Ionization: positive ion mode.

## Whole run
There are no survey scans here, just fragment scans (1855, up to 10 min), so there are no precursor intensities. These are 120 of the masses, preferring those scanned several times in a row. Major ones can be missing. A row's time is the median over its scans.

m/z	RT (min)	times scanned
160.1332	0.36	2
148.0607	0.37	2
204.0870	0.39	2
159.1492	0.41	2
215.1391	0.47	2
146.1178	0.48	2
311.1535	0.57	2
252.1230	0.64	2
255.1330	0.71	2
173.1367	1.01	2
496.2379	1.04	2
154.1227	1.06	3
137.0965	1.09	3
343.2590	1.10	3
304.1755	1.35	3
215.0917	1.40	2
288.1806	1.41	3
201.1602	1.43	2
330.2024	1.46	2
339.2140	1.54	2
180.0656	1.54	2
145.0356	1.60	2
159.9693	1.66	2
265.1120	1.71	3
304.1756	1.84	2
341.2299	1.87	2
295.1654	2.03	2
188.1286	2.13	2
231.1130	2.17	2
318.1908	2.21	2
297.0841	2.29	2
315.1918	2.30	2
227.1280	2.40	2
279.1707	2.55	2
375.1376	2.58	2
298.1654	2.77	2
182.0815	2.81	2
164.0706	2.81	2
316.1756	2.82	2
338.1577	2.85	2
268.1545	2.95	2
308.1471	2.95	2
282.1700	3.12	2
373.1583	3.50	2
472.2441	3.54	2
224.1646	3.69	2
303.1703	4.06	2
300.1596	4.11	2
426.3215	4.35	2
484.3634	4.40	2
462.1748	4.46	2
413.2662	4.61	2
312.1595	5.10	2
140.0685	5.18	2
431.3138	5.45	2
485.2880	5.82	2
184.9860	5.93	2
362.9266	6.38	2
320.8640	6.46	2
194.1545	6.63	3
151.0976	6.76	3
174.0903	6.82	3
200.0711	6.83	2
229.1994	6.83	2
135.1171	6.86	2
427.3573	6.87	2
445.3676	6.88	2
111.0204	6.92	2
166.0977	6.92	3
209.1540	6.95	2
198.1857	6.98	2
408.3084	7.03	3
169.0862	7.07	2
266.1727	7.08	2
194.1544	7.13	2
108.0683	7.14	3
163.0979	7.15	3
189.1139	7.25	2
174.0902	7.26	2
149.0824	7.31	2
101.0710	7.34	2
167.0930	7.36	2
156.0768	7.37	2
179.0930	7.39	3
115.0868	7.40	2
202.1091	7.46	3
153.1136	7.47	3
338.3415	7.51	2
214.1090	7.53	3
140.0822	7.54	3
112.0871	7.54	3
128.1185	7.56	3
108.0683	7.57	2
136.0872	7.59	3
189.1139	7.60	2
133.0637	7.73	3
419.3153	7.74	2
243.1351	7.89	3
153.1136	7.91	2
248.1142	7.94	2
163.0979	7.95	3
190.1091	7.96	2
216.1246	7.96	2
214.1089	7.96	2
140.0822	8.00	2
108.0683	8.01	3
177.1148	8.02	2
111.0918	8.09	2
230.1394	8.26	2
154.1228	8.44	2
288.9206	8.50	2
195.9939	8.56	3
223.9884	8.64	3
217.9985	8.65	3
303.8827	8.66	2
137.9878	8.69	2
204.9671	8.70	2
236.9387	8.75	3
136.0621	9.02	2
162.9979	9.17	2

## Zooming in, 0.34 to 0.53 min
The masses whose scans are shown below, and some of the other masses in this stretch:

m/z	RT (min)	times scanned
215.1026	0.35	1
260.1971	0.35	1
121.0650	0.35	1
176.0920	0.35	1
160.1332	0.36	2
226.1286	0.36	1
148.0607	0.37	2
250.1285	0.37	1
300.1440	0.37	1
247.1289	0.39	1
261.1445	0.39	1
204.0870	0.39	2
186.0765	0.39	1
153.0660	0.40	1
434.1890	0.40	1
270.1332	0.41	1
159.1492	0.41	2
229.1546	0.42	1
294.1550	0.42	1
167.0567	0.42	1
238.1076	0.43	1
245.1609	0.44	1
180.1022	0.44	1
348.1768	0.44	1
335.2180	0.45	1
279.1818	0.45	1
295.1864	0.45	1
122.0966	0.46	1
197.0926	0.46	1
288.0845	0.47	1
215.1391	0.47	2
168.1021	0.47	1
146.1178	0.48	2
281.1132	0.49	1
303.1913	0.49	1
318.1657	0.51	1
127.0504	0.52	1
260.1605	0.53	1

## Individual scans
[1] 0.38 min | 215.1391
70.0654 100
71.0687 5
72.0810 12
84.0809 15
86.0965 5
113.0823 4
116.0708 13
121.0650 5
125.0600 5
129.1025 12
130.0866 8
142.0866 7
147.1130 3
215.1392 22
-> Composition C10H19N2O3+; not identified further. (p = 1.00). Likely class: Carboxylic acids and derivatives.
Peak assignments:
  m/z 70.0654 C4H8N+ loss of C6H11NO3
  m/z 72.0810 C4H10N+ loss of C6H9NO3
  m/z 84.0809 C5H10N+ loss of C5H9NO3
  m/z 86.0965 C5H12N+ loss of C5H7NO3
  m/z 116.0708 C5H10NO2+ loss of C5H9NO
  m/z 121.0650 C8H9O+
  m/z 125.0600 C7H9O2+ loss of C3H10N2O
  m/z 129.1025 C6H13N2O+ loss of C4H6O2
  m/z 130.0866 C6H12NO2+ loss of C4H7NO
  m/z 142.0866 C7H12NO2+ loss of C3H7NO
  m/z 215.1392 C10H19N2O3+ precursor

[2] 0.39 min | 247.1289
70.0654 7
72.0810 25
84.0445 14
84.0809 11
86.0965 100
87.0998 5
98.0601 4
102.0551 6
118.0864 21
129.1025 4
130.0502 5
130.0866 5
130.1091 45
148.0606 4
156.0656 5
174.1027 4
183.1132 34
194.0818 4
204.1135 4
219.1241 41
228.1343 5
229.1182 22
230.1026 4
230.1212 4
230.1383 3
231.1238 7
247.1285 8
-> C10H19N2O5+; most likely C10H18N2O5 as [M+H]+. No structure assigned. (p = 0.98). Likely class: Carboxylic acids and derivatives.
Peak assignments:
  m/z 70.0654 C4H8N+ loss of C6H11NO5
  m/z 72.0810 C4H10N+ loss of C6H9NO5
  m/z 84.0445 C4H6NO+ loss of C6H13NO4
  m/z 84.0809 C5H10N+ loss of C5H9NO5
  m/z 86.0965 C5H12N+ loss of C5H7NO5
  m/z 102.0551 C4H8NO2+ loss of C6H11NO3
  m/z 118.0864 C5H12NO2+ loss of C5H7NO3
  m/z 130.0502 C5H8NO3+ loss of C5H11NO2
  m/z 130.0866 C6H12NO2+ loss of C4H7NO3
  m/z 156.0656 C7H10NO3+ loss of C3H9NO2
  m/z 183.1132 C9H15N2O2+ loss of CH2O2 + H2O
  m/z 194.0818 C10H12NO3+ loss of 2 H2O + NH3
  m/z 229.1182 C10H17N2O4+ loss of H2O
  m/z 230.1026 C10H16NO5+ loss of NH3
  m/z 247.1285 C10H19N2O5+ precursor
Chance of each structure for C10H18N2O5 [M+H]+:
  10% H-glu-val-oh, CC(C)C(NC(=O)C(N)CCC(=O)O)C(=O)O
  90% none of these

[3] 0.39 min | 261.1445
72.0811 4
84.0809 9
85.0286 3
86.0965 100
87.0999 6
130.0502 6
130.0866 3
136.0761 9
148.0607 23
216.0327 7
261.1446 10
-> [M+H]+, C11H20N2O5, CC(C)CC(N)C(=O)NC(CCC(=O)O)C(=O)O, Leu-Glu [level 2] Stereochemistry is not determined.
Peak assignments:
  m/z 72.0811 C4H10N+ loss of C7H11NO5
  m/z 84.0809 C5H10N+ loss of C6H11NO5
  m/z 85.0286 C4H5O2+ loss of C7H16N2O3
  m/z 86.0965 C5H12N+ loss of C6H9NO5
  m/z 130.0502 C5H8NO3+ loss of C6H13NO2
  m/z 130.0866 C6H12NO2+ loss of C5H9NO3
  m/z 136.0761 C8H10NO+
  m/z 148.0607 C5H10NO4+ loss of C6H11NO
  m/z 261.1446 C11H21N2O5+ precursor

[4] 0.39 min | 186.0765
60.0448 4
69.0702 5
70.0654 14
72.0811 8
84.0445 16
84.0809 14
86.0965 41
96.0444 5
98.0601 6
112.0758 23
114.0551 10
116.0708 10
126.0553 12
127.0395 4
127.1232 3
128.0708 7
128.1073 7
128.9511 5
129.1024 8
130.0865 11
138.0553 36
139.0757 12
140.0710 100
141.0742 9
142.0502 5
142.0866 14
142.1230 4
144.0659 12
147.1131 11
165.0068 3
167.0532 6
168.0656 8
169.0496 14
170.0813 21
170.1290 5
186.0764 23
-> Composition C8H12NO4+; not identified further. (p = 1.00).
Peak assignments:
  m/z 69.0702 C5H9+ loss of C3H3NO4
  m/z 70.0654 C4H8N+ loss of C4H4O4
  m/z 72.0811 C4H10N+ loss of C4H2O4
  m/z 84.0445 C4H6NO+ loss of C4H6O3
  m/z 84.0809 C5H10N+ loss of C3H2O4
  m/z 86.0965 C5H12N+ loss of C3O4
  m/z 96.0444 C5H6NO+ loss of C3H6O3
  m/z 98.0601 C5H8NO+ loss of C3H4O3
  m/z 112.0758 C6H10NO+ loss of C2H2O3
  m/z 114.0551 C5H8NO2+ loss of C3H4O2
  m/z 116.0708 C5H10NO2+ loss of C3H2O2
  m/z 126.0553 C6H8NO2+ loss of C2H4O2
  m/z 128.0708 C6H10NO2+ loss of C2H2O2
  m/z 130.0865 C6H12NO2+ loss of C2O2
  m/z 138.0553 C7H8NO2+ loss of CH4O2
  m/z 140.0710 C7H10NO2+ loss of CH2O2
  m/z 142.0502 C6H8NO3+ loss of C2H4O
  m/z 142.0866 C7H12NO2+ loss of CO2
  m/z 144.0659 C6H10NO3+ loss of C2H2O
  m/z 168.0656 C8H10NO3+ loss of H2O
  m/z 169.0496 C8H9O4+ loss of NH3
  m/z 186.0764 C8H12NO4+ precursor

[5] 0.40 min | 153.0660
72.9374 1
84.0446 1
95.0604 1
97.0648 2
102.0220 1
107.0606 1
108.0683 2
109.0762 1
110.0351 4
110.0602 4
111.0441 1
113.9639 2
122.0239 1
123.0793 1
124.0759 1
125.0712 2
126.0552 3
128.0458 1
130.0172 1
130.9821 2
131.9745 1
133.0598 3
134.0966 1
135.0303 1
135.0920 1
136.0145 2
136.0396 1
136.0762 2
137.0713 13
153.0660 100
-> Composition C7H9N2O2+; not identified further.

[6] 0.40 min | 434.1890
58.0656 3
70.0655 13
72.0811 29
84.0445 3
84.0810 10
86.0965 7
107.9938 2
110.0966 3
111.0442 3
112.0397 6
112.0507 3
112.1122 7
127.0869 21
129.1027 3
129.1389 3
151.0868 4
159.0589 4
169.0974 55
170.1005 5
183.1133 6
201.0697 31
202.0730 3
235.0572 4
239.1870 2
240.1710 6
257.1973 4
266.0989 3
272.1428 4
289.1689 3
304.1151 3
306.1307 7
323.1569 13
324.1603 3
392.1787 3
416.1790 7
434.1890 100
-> C17H32N5O4S2+; most likely C17H31N5O4S2 as [M+H]+. No structure assigned. (p = 0.86).
Peak assignments:
  m/z 58.0656 C3H8N+
  m/z 70.0655 C4H8N+
  m/z 72.0811 C4H10N+
  m/z 84.0445 C4H6NO+
  m/z 84.0810 C5H10N+
  m/z 86.0965 C5H12N+
  m/z 107.9938 C2H6NS2+
  m/z 110.0966 C7H12N+
  m/z 111.0442 C6H7O2+
  m/z 112.0397 C5H6NO2+
  m/z 112.0507 C4H6N3O+
  m/z 112.1122 C7H14N+
  m/z 127.0869 C6H11N2O+
  m/z 129.1027 C6H13N2O+
  m/z 129.1389 C7H17N2+
  m/z 151.0868 C8H11N2O+
  m/z 159.0589 C6H11N2OS+
  m/z 169.0974 C8H13N2O2+
  m/z 183.1133 C9H15N2O2+
  m/z 239.1870 C12H23N4O+ loss of C5H9NO3S2
  m/z 240.1710 C12H22N3O2+ loss of C5H10N2O2S2
  m/z 257.1973 C12H25N4O2+ loss of C5H7NO2S2
  m/z 266.0989 C9H20N3O2S2+ loss of C8H12N2O2
  m/z 272.1428 C12H22N3O2S+ loss of C5H10N2O2S
  m/z 289.1689 C12H25N4O2S+ loss of C5H7NO2S
  m/z 304.1151 C12H22N3O2S2+ loss of C5H10N2O2
  m/z 306.1307 C12H24N3O2S2+ loss of C5H8N2O2
  m/z 323.1569 C12H27N4O2S2+ loss of C5H5NO2
  m/z 392.1787 C15H30N5O3S2+ loss of C2H2O
  m/z 416.1790 C17H30N5O3S2+ loss of H2O
  m/z 434.1890 C17H32N5O4S2+ precursor

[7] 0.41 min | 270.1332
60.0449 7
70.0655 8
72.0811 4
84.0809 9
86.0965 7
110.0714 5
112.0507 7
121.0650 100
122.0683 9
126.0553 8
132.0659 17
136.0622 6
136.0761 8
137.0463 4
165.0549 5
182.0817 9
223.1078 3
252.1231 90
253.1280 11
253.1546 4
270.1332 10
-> C13H20NO5+; most likely C13H19NO5 as [M+H]+. No structure assigned. (p = 0.94).
Peak assignments:
  m/z 60.0449 C2H6NO+
  m/z 70.0655 C4H8N+
  m/z 84.0809 C5H10N+ loss of C8H10O5
  m/z 86.0965 C5H12N+ loss of C8H8O5
  m/z 121.0650 C8H9O+ loss of C5H11NO4
  m/z 126.0553 C6H8NO2+ loss of C7H12O3
  m/z 132.0659 C5H10NO3+ loss of C8H10O2
  m/z 136.0761 C8H10NO+ loss of C5H10O4
  m/z 165.0549 C9H9O3+ loss of C4H11NO2
  m/z 182.0817 C9H12NO3+ loss of C4H8O2
  m/z 252.1231 C13H18NO4+ loss of H2O
  m/z 270.1332 C13H20NO5+ precursor

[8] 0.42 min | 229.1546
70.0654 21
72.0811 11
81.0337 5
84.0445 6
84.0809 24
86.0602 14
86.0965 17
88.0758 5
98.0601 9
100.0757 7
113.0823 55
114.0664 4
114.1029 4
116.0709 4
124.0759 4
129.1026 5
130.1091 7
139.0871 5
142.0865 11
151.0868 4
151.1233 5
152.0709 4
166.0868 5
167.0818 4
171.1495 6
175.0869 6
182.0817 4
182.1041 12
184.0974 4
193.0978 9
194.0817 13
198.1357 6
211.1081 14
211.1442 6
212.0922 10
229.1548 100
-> Composition C11H21N2O3+; not identified further. This scan alone may not settle the call. (p = 0.97).
Peak assignments:
  m/z 70.0654 C4H8N+ loss of C7H13NO3
  m/z 72.0811 C4H10N+ loss of C7H11NO3
  m/z 81.0337 C5H5O+ loss of C6H16N2O2
  m/z 84.0445 C4H6NO+ loss of C7H15NO2
  m/z 84.0809 C5H10N+ loss of C6H11NO3
  m/z 86.0602 C4H8NO+ loss of C7H13NO2
  m/z 86.0965 C5H12N+ loss of C6H9NO3
  m/z 88.0758 C4H10NO+ loss of C7H11NO2
  m/z 98.0601 C5H8NO+ loss of C6H13NO2
  m/z 100.0757 C5H10NO+ loss of C6H11NO2
  m/z 116.0709 C5H10NO2+ loss of C6H11NO
  m/z 124.0759 C7H10NO+ loss of C4H11NO2
  m/z 129.1026 C6H13N2O+ loss of C5H8O2
  m/z 139.0871 C7H11N2O+ loss of C4H10O2
  m/z 142.0865 C7H12NO2+ loss of C4H9NO
  m/z 151.0868 C8H11N2O+
  m/z 151.1233 C9H15N2+ loss of C2H6O3
  m/z 152.0709 C8H10NO2+
  m/z 166.0868 C9H12NO2+
  m/z 167.0818 C8H11N2O2+
  m/z 171.1495 C9H19N2O+ loss of C2H2O2
  m/z 184.0974 C9H14NO3+ loss of C2H7N
  m/z 211.1442 C11H19N2O2+ loss of H2O
  m/z 229.1548 C11H21N2O3+ precursor
Chance of each structure for C11H20N2O3 [M]+:
  23% Tmap, CC(C(=O)N1CCCC1C(=O)[O-])[N+](C)(C)C
  77% none of these

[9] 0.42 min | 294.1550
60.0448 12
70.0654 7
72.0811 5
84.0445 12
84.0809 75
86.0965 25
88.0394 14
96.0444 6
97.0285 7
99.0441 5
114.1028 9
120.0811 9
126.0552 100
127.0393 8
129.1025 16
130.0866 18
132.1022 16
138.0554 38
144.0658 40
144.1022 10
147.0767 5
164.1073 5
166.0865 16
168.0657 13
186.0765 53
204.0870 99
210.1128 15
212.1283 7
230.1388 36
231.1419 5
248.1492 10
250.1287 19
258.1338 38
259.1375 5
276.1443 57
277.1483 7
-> C12H24NO7+; most likely C12H23NO7 as [M+H]+. No structure assigned. (p = 0.95).
Peak assignments:
  m/z 60.0448 C2H6NO+
  m/z 70.0654 C4H8N+
  m/z 72.0811 C4H10N+
  m/z 84.0445 C4H6NO+
  m/z 84.0809 C5H10N+
  m/z 86.0965 C5H12N+
  m/z 88.0394 C3H6NO2+
  m/z 96.0444 C5H6NO+
  m/z 97.0285 C5H5O2+
  m/z 99.0441 C5H7O2+ loss of C7H17NO5
  m/z 120.0811 C8H10N+
  m/z 126.0552 C6H8NO2+
  m/z 127.0393 C6H7O3+
  m/z 130.0866 C6H12NO2+ loss of C6H12O5
  m/z 132.1022 C6H14NO2+ loss of C6H10O5
  m/z 138.0554 C7H8NO2+
  m/z 144.0658 C6H10NO3+ loss of C6H14O4
  m/z 144.1022 C7H14NO2+ loss of C5H10O5
  m/z 164.1073 C10H14NO+
  m/z 166.0865 C9H12NO2+
  m/z 204.0870 C8H14NO5+ loss of C4H10O2
  m/z 210.1128 C11H16NO3+
  m/z 212.1283 C11H18NO3+
  m/z 230.1388 C11H20NO4+ loss of CH2O2 + H2O
  m/z 248.1492 C11H22NO5+ loss of CH2O2
  m/z 250.1287 C10H20NO6+ loss of C2H4O
  m/z 258.1338 C12H20NO5+ loss of 2 H2O
  m/z 276.1443 C12H22NO6+ loss of H2O
Chance of each structure for C12H23NO7 [M+H]+:
  11% CC(C)CC(NC(C=O)C(O)C(O)C(O)CO)C(=O)O
  89% none of these

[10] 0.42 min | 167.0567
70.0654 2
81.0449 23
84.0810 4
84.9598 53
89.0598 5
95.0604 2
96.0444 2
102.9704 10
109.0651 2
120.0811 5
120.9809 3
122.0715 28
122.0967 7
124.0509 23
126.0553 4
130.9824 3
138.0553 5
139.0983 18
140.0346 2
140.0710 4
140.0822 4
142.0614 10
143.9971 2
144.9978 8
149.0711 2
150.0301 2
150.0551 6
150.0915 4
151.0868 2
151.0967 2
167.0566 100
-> Composition C6H7N4O2+; not identified further. This scan alone may not settle the call.

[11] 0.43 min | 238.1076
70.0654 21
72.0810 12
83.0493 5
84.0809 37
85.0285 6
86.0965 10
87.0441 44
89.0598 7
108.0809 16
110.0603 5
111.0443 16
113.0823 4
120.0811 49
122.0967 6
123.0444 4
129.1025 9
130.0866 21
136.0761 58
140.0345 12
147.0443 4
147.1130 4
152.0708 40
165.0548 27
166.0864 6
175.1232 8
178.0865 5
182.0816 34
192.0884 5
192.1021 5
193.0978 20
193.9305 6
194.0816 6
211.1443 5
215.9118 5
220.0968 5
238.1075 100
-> Tentatively 3-(4-hydroxyphenyl)-2-(propanoylamino)propanoic acid, CCC(=O)NC(Cc1ccc(O)cc1)C(=O)O (C12H15NO4, [M+H]+). (p = 0.51).
Peak assignments:
  m/z 70.0654 C4H8N+ loss of C8H8O4
  m/z 72.0810 C4H10N+ loss of C8H6O4
  m/z 83.0493 C5H7O+ loss of C7H9NO3
  m/z 84.0809 C5H10N+ loss of C7H6O4
  m/z 85.0285 C4H5O2+ loss of C8H11NO2
  m/z 86.0965 C5H12N+ loss of C7H4O4
  m/z 87.0441 C4H7O2+ loss of C8H9NO2
  m/z 89.0598 C4H9O2+ loss of C8H7NO2
  m/z 108.0809 C7H10N+ loss of C5H6O4
  m/z 110.0603 C6H8NO+ loss of C6H8O3
  m/z 111.0443 C6H7O2+ loss of C6H9NO2
  m/z 120.0811 C8H10N+ loss of C4H6O4
  m/z 122.0967 C8H12N+ loss of C4H4O4
  m/z 123.0444 C7H7O2+ loss of C5H9NO2
  m/z 130.0866 C6H12NO2+ loss of C6H4O2
  m/z 136.0761 C8H10NO+ loss of C4H6O3
  m/z 140.0345 C6H6NO3+ loss of C6H10O
  m/z 147.0443 C9H7O2+ loss of C3H9NO2
  m/z 152.0708 C8H10NO2+ loss of C4H6O2
  m/z 165.0548 C9H9O3+ loss of C3H7NO
  m/z 166.0864 C9H12NO2+ loss of C3H4O2
  m/z 178.0865 C10H12NO2+ loss of C2H4O2
  m/z 182.0816 C9H12NO3+ loss of C3H4O
  m/z 192.1021 C11H14NO2+ loss of CH2O2
  m/z 194.0816 C10H12NO3+ loss of C2H4O
  m/z 220.0968 C12H14NO3+ loss of H2O
  m/z 238.1075 C12H16NO4+ precursor
Chance of each structure for C12H15NO4 [M+H]+:
  51% 3-(4-hydroxyphenyl)-2-(propanoylamino)propanoic acid, CCC(=O)NC(Cc1ccc(O)cc1)C(=O)O
  49% none of these

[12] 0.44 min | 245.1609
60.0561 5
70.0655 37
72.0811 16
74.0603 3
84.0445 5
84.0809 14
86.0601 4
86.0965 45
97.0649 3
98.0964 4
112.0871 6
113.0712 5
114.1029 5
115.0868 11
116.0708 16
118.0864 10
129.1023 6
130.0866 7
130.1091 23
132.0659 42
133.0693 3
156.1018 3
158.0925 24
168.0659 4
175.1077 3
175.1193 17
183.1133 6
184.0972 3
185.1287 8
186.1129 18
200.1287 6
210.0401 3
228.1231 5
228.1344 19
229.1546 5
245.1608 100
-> [M+H]+ of C10H20N4O3; a weak lead is C4:0 N-Acyl Arginine, CCCC(=O)NC(CCCNC(=N)N)C(=O)O or something close to it. This structure is predicted, not taken from a compound database. (p = 0.74). Likely class: Carboxylic acids and derivatives.
Peak assignments:
  m/z 70.0655 C4H8N+ loss of C6H13N3O3
  m/z 72.0811 C4H10N+ loss of C6H11N3O3
  m/z 74.0603 C3H8NO+ loss of C7H13N3O2
  m/z 84.0445 C4H6NO+ loss of C6H15N3O2
  m/z 84.0809 C5H10N+ loss of C5H11N3O3
  m/z 86.0601 C4H8NO+ loss of C6H13N3O2
  m/z 86.0965 C5H12N+ loss of C5H9N3O3
  m/z 97.0649 C6H9O+ loss of C4H12N4O2
  m/z 98.0964 C6H12N+ loss of C4H9N3O3
  m/z 112.0871 C5H10N3+ loss of C5H11NO3
  m/z 113.0712 C5H9N2O+ loss of C5H12N2O2
  m/z 114.1029 C5H12N3+ loss of C5H9NO3
  m/z 115.0868 C5H11N2O+ loss of C5H10N2O2
  m/z 116.0708 C5H10NO2+ loss of C5H11N3O
  m/z 118.0864 C5H12NO2+ loss of C5H9N3O
  m/z 129.1023 C6H13N2O+ loss of C4H8N2O2
  m/z 130.0866 C6H12NO2+ loss of C4H9N3O
  m/z 132.0659 C5H10NO3+ loss of C5H11N3
  m/z 156.1018 C8H14NO2+ loss of C2H7N3O
  m/z 158.0925 C6H12N3O2+ loss of C4H9NO
  m/z 175.1077 C7H15N2O3+ loss of C3H6N2
  m/z 175.1193 C6H15N4O2+ loss of C4H6O
  m/z 183.1133 C9H15N2O2+ loss of CH6N2O
  m/z 184.0972 C9H14NO3+ loss of CH7N3
  m/z 185.1287 C9H17N2O2+ loss of CH4N2O
  m/z 186.1129 C9H16NO3+ loss of CH5N3
  m/z 228.1344 C10H18N3O3+ loss of NH3
  m/z 245.1608 C10H21N4O3+ precursor

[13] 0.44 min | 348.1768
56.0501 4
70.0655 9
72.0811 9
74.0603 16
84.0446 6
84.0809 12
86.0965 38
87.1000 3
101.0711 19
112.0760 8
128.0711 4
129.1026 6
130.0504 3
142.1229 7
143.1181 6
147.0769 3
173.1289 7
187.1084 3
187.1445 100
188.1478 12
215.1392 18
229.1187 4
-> C14H26N3O7+; most likely C14H25N3O7 as [M+H]+. No structure assigned. (p = 0.91). Likely class: Polypeptides.
Peak assignments:
  m/z 56.0501 C3H6N+
  m/z 70.0655 C4H8N+
  m/z 72.0811 C4H10N+
  m/z 74.0603 C3H8NO+
  m/z 84.0446 C4H6NO+
  m/z 84.0809 C5H10N+
  m/z 86.0965 C5H12N+
  m/z 101.0711 C4H9N2O+
  m/z 112.0760 C6H10NO+
  m/z 129.1026 C6H13N2O+
  m/z 142.1229 C8H16NO+
  m/z 143.1181 C7H15N2O+
  m/z 173.1289 C8H17N2O2+ loss of C6H9NO5
  m/z 187.1445 C9H19N2O2+ loss of C5H7NO5
  m/z 215.1392 C10H19N2O3+ loss of C4H7NO4
  m/z 229.1187 C10H17N2O4+ loss of C4H9NO3

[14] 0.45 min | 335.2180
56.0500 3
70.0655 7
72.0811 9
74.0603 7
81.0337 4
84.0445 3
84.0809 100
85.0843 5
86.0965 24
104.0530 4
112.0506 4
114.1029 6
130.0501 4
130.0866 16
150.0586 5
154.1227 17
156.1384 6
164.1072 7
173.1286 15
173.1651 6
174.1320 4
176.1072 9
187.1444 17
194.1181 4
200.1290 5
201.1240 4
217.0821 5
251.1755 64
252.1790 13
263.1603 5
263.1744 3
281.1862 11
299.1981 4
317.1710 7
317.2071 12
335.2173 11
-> C15H31N2O6+; most likely C15H30N2O6 as [M+H]+. No structure assigned. (p = 0.94).
Peak assignments:
  m/z 70.0655 C4H8N+
  m/z 72.0811 C4H10N+
  m/z 74.0603 C3H8NO+
  m/z 81.0337 C5H5O+
  m/z 84.0809 C5H10N+
  m/z 86.0965 C5H12N+
  m/z 130.0866 C6H12NO2+
  m/z 154.1227 C9H16NO+ loss of C6H15NO5
  m/z 156.1384 C9H18NO+ loss of C6H13NO5
  m/z 164.1072 C10H14NO+
  m/z 173.1286 C8H17N2O2+ loss of C7H14O4
  m/z 173.1651 C9H21N2O+ loss of C6H10O5
  m/z 176.1072 C11H14NO+
  m/z 187.1444 C9H19N2O2+ loss of C6H12O4
  m/z 200.1290 C10H18NO3+ loss of C5H13NO3
  m/z 251.1755 C14H23N2O2+
  m/z 263.1603 C11H23N2O5+ loss of C4H8O
  m/z 281.1862 C15H25N2O3+ loss of 3 H2O
  m/z 317.2071 C15H29N2O5+ loss of H2O
  m/z 335.2173 C15H31N2O6+ precursor
Chance of each structure for C15H30N2O6 [M+H]+:
  11% CCCC(=O)NCCCCCNCC(=O)C(O)C(O)C(O)CO (in silico)
  89% none of these

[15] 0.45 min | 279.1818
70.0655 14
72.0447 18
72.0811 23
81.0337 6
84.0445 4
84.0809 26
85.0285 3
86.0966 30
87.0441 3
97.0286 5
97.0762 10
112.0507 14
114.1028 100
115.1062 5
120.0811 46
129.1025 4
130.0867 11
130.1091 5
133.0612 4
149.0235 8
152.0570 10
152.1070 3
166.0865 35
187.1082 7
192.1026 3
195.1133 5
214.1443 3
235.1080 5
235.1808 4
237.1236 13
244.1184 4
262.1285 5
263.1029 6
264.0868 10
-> Ion formula probably C14H23N4O2+. (p = 0.54).
Peak assignments:
  m/z 70.0655 C4H8N+
  m/z 72.0447 C3H6NO+
  m/z 72.0811 C4H10N+
  m/z 81.0337 C5H5O+ loss of C9H18N4O
  m/z 84.0809 C5H10N+ loss of C9H13N3O2
  m/z 86.0966 C5H12N+ loss of C9H11N3O2
  m/z 97.0286 C5H5O2+ loss of C9H18N4
  m/z 97.0762 C5H9N2+ loss of C9H14N2O2
  m/z 112.0507 C4H6N3O+ loss of C10H17NO
  m/z 114.1028 C5H12N3+ loss of C9H11NO2
  m/z 120.0811 C8H10N+ loss of C6H13N3O2
  m/z 129.1025 C6H13N2O+ loss of C8H10N2O
  m/z 130.0867 C6H12NO2+ loss of C8H11N3
  m/z 166.0865 C9H12NO2+ loss of C5H11N3
  m/z 195.1133 C10H15N2O2+ loss of C4H8N2

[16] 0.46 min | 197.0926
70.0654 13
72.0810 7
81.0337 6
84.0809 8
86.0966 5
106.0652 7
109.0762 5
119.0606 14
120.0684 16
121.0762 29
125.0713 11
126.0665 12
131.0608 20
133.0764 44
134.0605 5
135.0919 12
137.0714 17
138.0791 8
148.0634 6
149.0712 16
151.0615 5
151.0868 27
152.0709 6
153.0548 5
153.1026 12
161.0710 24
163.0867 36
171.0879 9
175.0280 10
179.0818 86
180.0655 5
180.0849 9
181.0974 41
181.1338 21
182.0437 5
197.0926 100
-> Composition C9H13N2O3+; not identified further. (p = 0.96).
Peak assignments:
  m/z 70.0654 C4H8N+ loss of C5H5NO3
  m/z 72.0810 C4H10N+ loss of C5H3NO3
  m/z 81.0337 C5H5O+ loss of C4H8N2O2
  m/z 84.0809 C5H10N+ loss of C4H3NO3
  m/z 106.0652 C7H8N+ loss of C2H5NO3
  m/z 109.0762 C6H9N2+ loss of C3H4O3
  m/z 119.0606 C7H7N2+ loss of C2H6O3
  m/z 120.0684 C7H8N2+•
  m/z 121.0762 C7H9N2+ loss of C2H4O3
  m/z 125.0713 C6H9N2O+ loss of C3H4O2
  m/z 131.0608 C8H7N2+
  m/z 133.0764 C8H9N2+ loss of CH2O2 + H2O
  m/z 134.0605 C8H8NO+ loss of CH5NO2
  m/z 135.0919 C8H11N2+ loss of CH2O3
  m/z 137.0714 C7H9N2O+ loss of C2H4O2
  m/z 149.0712 C8H9N2O+ loss of CH4O2
  m/z 151.0868 C8H11N2O+ loss of CH2O2
  m/z 152.0709 C8H10NO2+ loss of CH3NO
  m/z 153.0548 C8H9O3+ loss of CH4N2
  m/z 153.1026 C8H13N2O+ loss of CO2
  m/z 161.0710 C9H9N2O+ loss of 2 H2O
  m/z 179.0818 C9H11N2O2+ loss of H2O
  m/z 180.0655 C9H10NO3+ loss of NH3
  m/z 197.0926 C9H13N2O3+ precursor

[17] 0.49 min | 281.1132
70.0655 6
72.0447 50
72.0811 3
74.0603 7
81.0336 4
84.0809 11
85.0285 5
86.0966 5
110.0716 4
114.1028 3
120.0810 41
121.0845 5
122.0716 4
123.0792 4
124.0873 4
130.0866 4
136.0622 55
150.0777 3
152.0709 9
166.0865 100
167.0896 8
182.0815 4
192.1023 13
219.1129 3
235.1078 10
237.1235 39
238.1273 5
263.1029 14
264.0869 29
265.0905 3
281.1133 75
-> [M+H]+ of C13H16N2O5; a weak lead is Asp-Phe, NC(CC(=O)O)C(=O)NC(Cc1ccccc1)C(=O)O or something close to it. (p = 0.69).
Peak assignments:
  m/z 70.0655 C4H8N+
  m/z 72.0447 C3H6NO+
  m/z 74.0603 C3H8NO+
  m/z 81.0336 C5H5O+
  m/z 84.0809 C5H10N+ loss of C8H7NO5
  m/z 85.0285 C4H5O2+ loss of C9H12N2O3
  m/z 86.0966 C5H12N+ loss of C8H5NO5
  m/z 120.0810 C8H10N+ loss of C5H7NO5
  m/z 152.0709 C8H10NO2+ loss of C5H7NO3
  m/z 166.0865 C9H12NO2+ loss of C4H5NO3
  m/z 192.1023 C11H14NO2+ loss of C2H3NO3
  m/z 235.1078 C12H15N2O3+ loss of CH2O2
  m/z 237.1235 C12H17N2O3+ loss of CO2
  m/z 263.1029 C13H15N2O4+ loss of H2O
  m/z 264.0869 C13H14NO5+ loss of NH3
  m/z 281.1133 C13H17N2O5+ precursor

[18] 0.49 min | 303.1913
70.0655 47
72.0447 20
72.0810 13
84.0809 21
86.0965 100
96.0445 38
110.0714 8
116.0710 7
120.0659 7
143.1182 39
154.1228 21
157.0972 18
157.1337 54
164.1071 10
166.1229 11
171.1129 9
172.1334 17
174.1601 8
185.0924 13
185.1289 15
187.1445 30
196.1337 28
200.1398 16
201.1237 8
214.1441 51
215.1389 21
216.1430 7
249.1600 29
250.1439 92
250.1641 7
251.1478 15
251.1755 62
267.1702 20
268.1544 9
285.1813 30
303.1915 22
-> Composition C14H27N2O5+; not identified further. (p = 0.98).
Peak assignments:
  m/z 70.0655 C4H8N+
  m/z 72.0447 C3H6NO+
  m/z 72.0810 C4H10N+
  m/z 84.0809 C5H10N+
  m/z 86.0965 C5H12N+
  m/z 96.0445 C5H6NO+
  m/z 116.0710 C5H10NO2+ loss of C9H17NO3
  m/z 120.0659 C4H10NO3+ loss of C10H17NO2
  m/z 143.1182 C7H15N2O+ loss of C7H12O4
  m/z 154.1228 C9H16NO+ loss of C5H11NO4
  m/z 157.0972 C7H13N2O2+ loss of C7H14O3
  m/z 157.1337 C8H17N2O+ loss of C6H10O4
  m/z 164.1071 C10H14NO+
  m/z 166.1229 C10H16NO+ loss of C4H11NO4
  m/z 171.1129 C8H15N2O2+ loss of C6H12O3
  m/z 172.1334 C9H18NO2+ loss of C5H9NO3
  m/z 185.0924 C8H13N2O3+ loss of C6H14O2
  m/z 185.1289 C9H17N2O2+ loss of C5H10O3
  m/z 187.1445 C9H19N2O2+ loss of C5H8O3
  m/z 196.1337 C11H18NO2+ loss of C3H9NO3
  m/z 201.1237 C9H17N2O3+ loss of C5H10O2
  m/z 214.1441 C11H20NO3+ loss of C3H7NO2
  m/z 215.1389 C10H19N2O3+ loss of C4H8O2
  m/z 249.1600 C14H21N2O2+ loss of 3 H2O
  m/z 250.1439 C14H20NO3+ loss of 2 H2O + NH3
  m/z 267.1702 C14H23N2O3+ loss of 2 H2O
  m/z 268.1544 C14H22NO4+ loss of H2O + NH3
  m/z 285.1813 C14H25N2O4+ loss of H2O
  m/z 303.1915 C14H27N2O5+ precursor

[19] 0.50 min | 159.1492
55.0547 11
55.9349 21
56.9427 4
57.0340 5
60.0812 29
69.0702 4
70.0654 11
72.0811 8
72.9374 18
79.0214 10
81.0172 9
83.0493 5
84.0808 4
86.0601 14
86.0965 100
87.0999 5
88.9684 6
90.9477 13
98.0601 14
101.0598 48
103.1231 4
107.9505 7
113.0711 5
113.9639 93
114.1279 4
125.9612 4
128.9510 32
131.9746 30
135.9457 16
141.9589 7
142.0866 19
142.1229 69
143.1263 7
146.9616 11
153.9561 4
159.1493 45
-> C3:0 Cadaverine, CCC(=O)NCCCCCN; C8H18N2O, [M+H]+. No standard was run. Much of the strong signal is not assigned to this ion.

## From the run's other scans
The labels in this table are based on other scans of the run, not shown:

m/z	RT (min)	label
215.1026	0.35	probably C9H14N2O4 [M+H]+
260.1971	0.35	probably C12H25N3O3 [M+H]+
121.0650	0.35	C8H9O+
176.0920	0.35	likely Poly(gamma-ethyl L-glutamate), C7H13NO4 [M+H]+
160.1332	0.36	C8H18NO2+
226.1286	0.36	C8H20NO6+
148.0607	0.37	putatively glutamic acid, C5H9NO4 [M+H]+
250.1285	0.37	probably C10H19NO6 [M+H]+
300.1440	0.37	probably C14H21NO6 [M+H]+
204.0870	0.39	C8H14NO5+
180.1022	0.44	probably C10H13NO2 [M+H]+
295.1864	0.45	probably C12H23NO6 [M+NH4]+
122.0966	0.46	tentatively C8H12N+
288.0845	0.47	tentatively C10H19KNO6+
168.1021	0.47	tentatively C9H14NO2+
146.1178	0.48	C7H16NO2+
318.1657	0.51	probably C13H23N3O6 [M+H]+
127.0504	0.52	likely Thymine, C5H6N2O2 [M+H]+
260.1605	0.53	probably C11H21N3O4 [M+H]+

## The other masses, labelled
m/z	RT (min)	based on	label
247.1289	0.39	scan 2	probably C10H18N2O5 [M+H]+
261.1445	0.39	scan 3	putatively Leu-Glu or an isomer, C11H20N2O5 [M+H]+
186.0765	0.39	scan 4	C8H12NO4+
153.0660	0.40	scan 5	probably C7H9N2O2+
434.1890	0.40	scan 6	probably C17H31N5O4S2 [M+H]+
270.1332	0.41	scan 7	probably C13H19NO5 [M+H]+
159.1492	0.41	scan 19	likely C3:0 Cadaverine, C8H18N2O [M+H]+ (the spectrum may be mixed)
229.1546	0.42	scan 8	probably C11H21N2O3+
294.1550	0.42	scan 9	probably C12H23NO7 [M+H]+
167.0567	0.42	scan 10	probably C6H7N4O2+
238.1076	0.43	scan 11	tentatively 3-(4-hydroxyphenyl)-2-(propanoylamino)propanoic acid, C12H15NO4 [M+H]+
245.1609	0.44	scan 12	tentatively C4:0 N-Acyl Arginine or an isomer, C10H20N4O3 [M+H]+
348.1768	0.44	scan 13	probably C14H25N3O7 [M+H]+
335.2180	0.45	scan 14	probably C15H30N2O6 [M+H]+
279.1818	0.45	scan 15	tentatively C14H23N4O2+
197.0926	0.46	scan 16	C9H13N2O3+
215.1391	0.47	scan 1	C10H19N2O3+
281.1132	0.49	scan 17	tentatively Asp-Phe or an isomer, C13H16N2O5 [M+H]+
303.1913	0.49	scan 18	C14H27N2O5+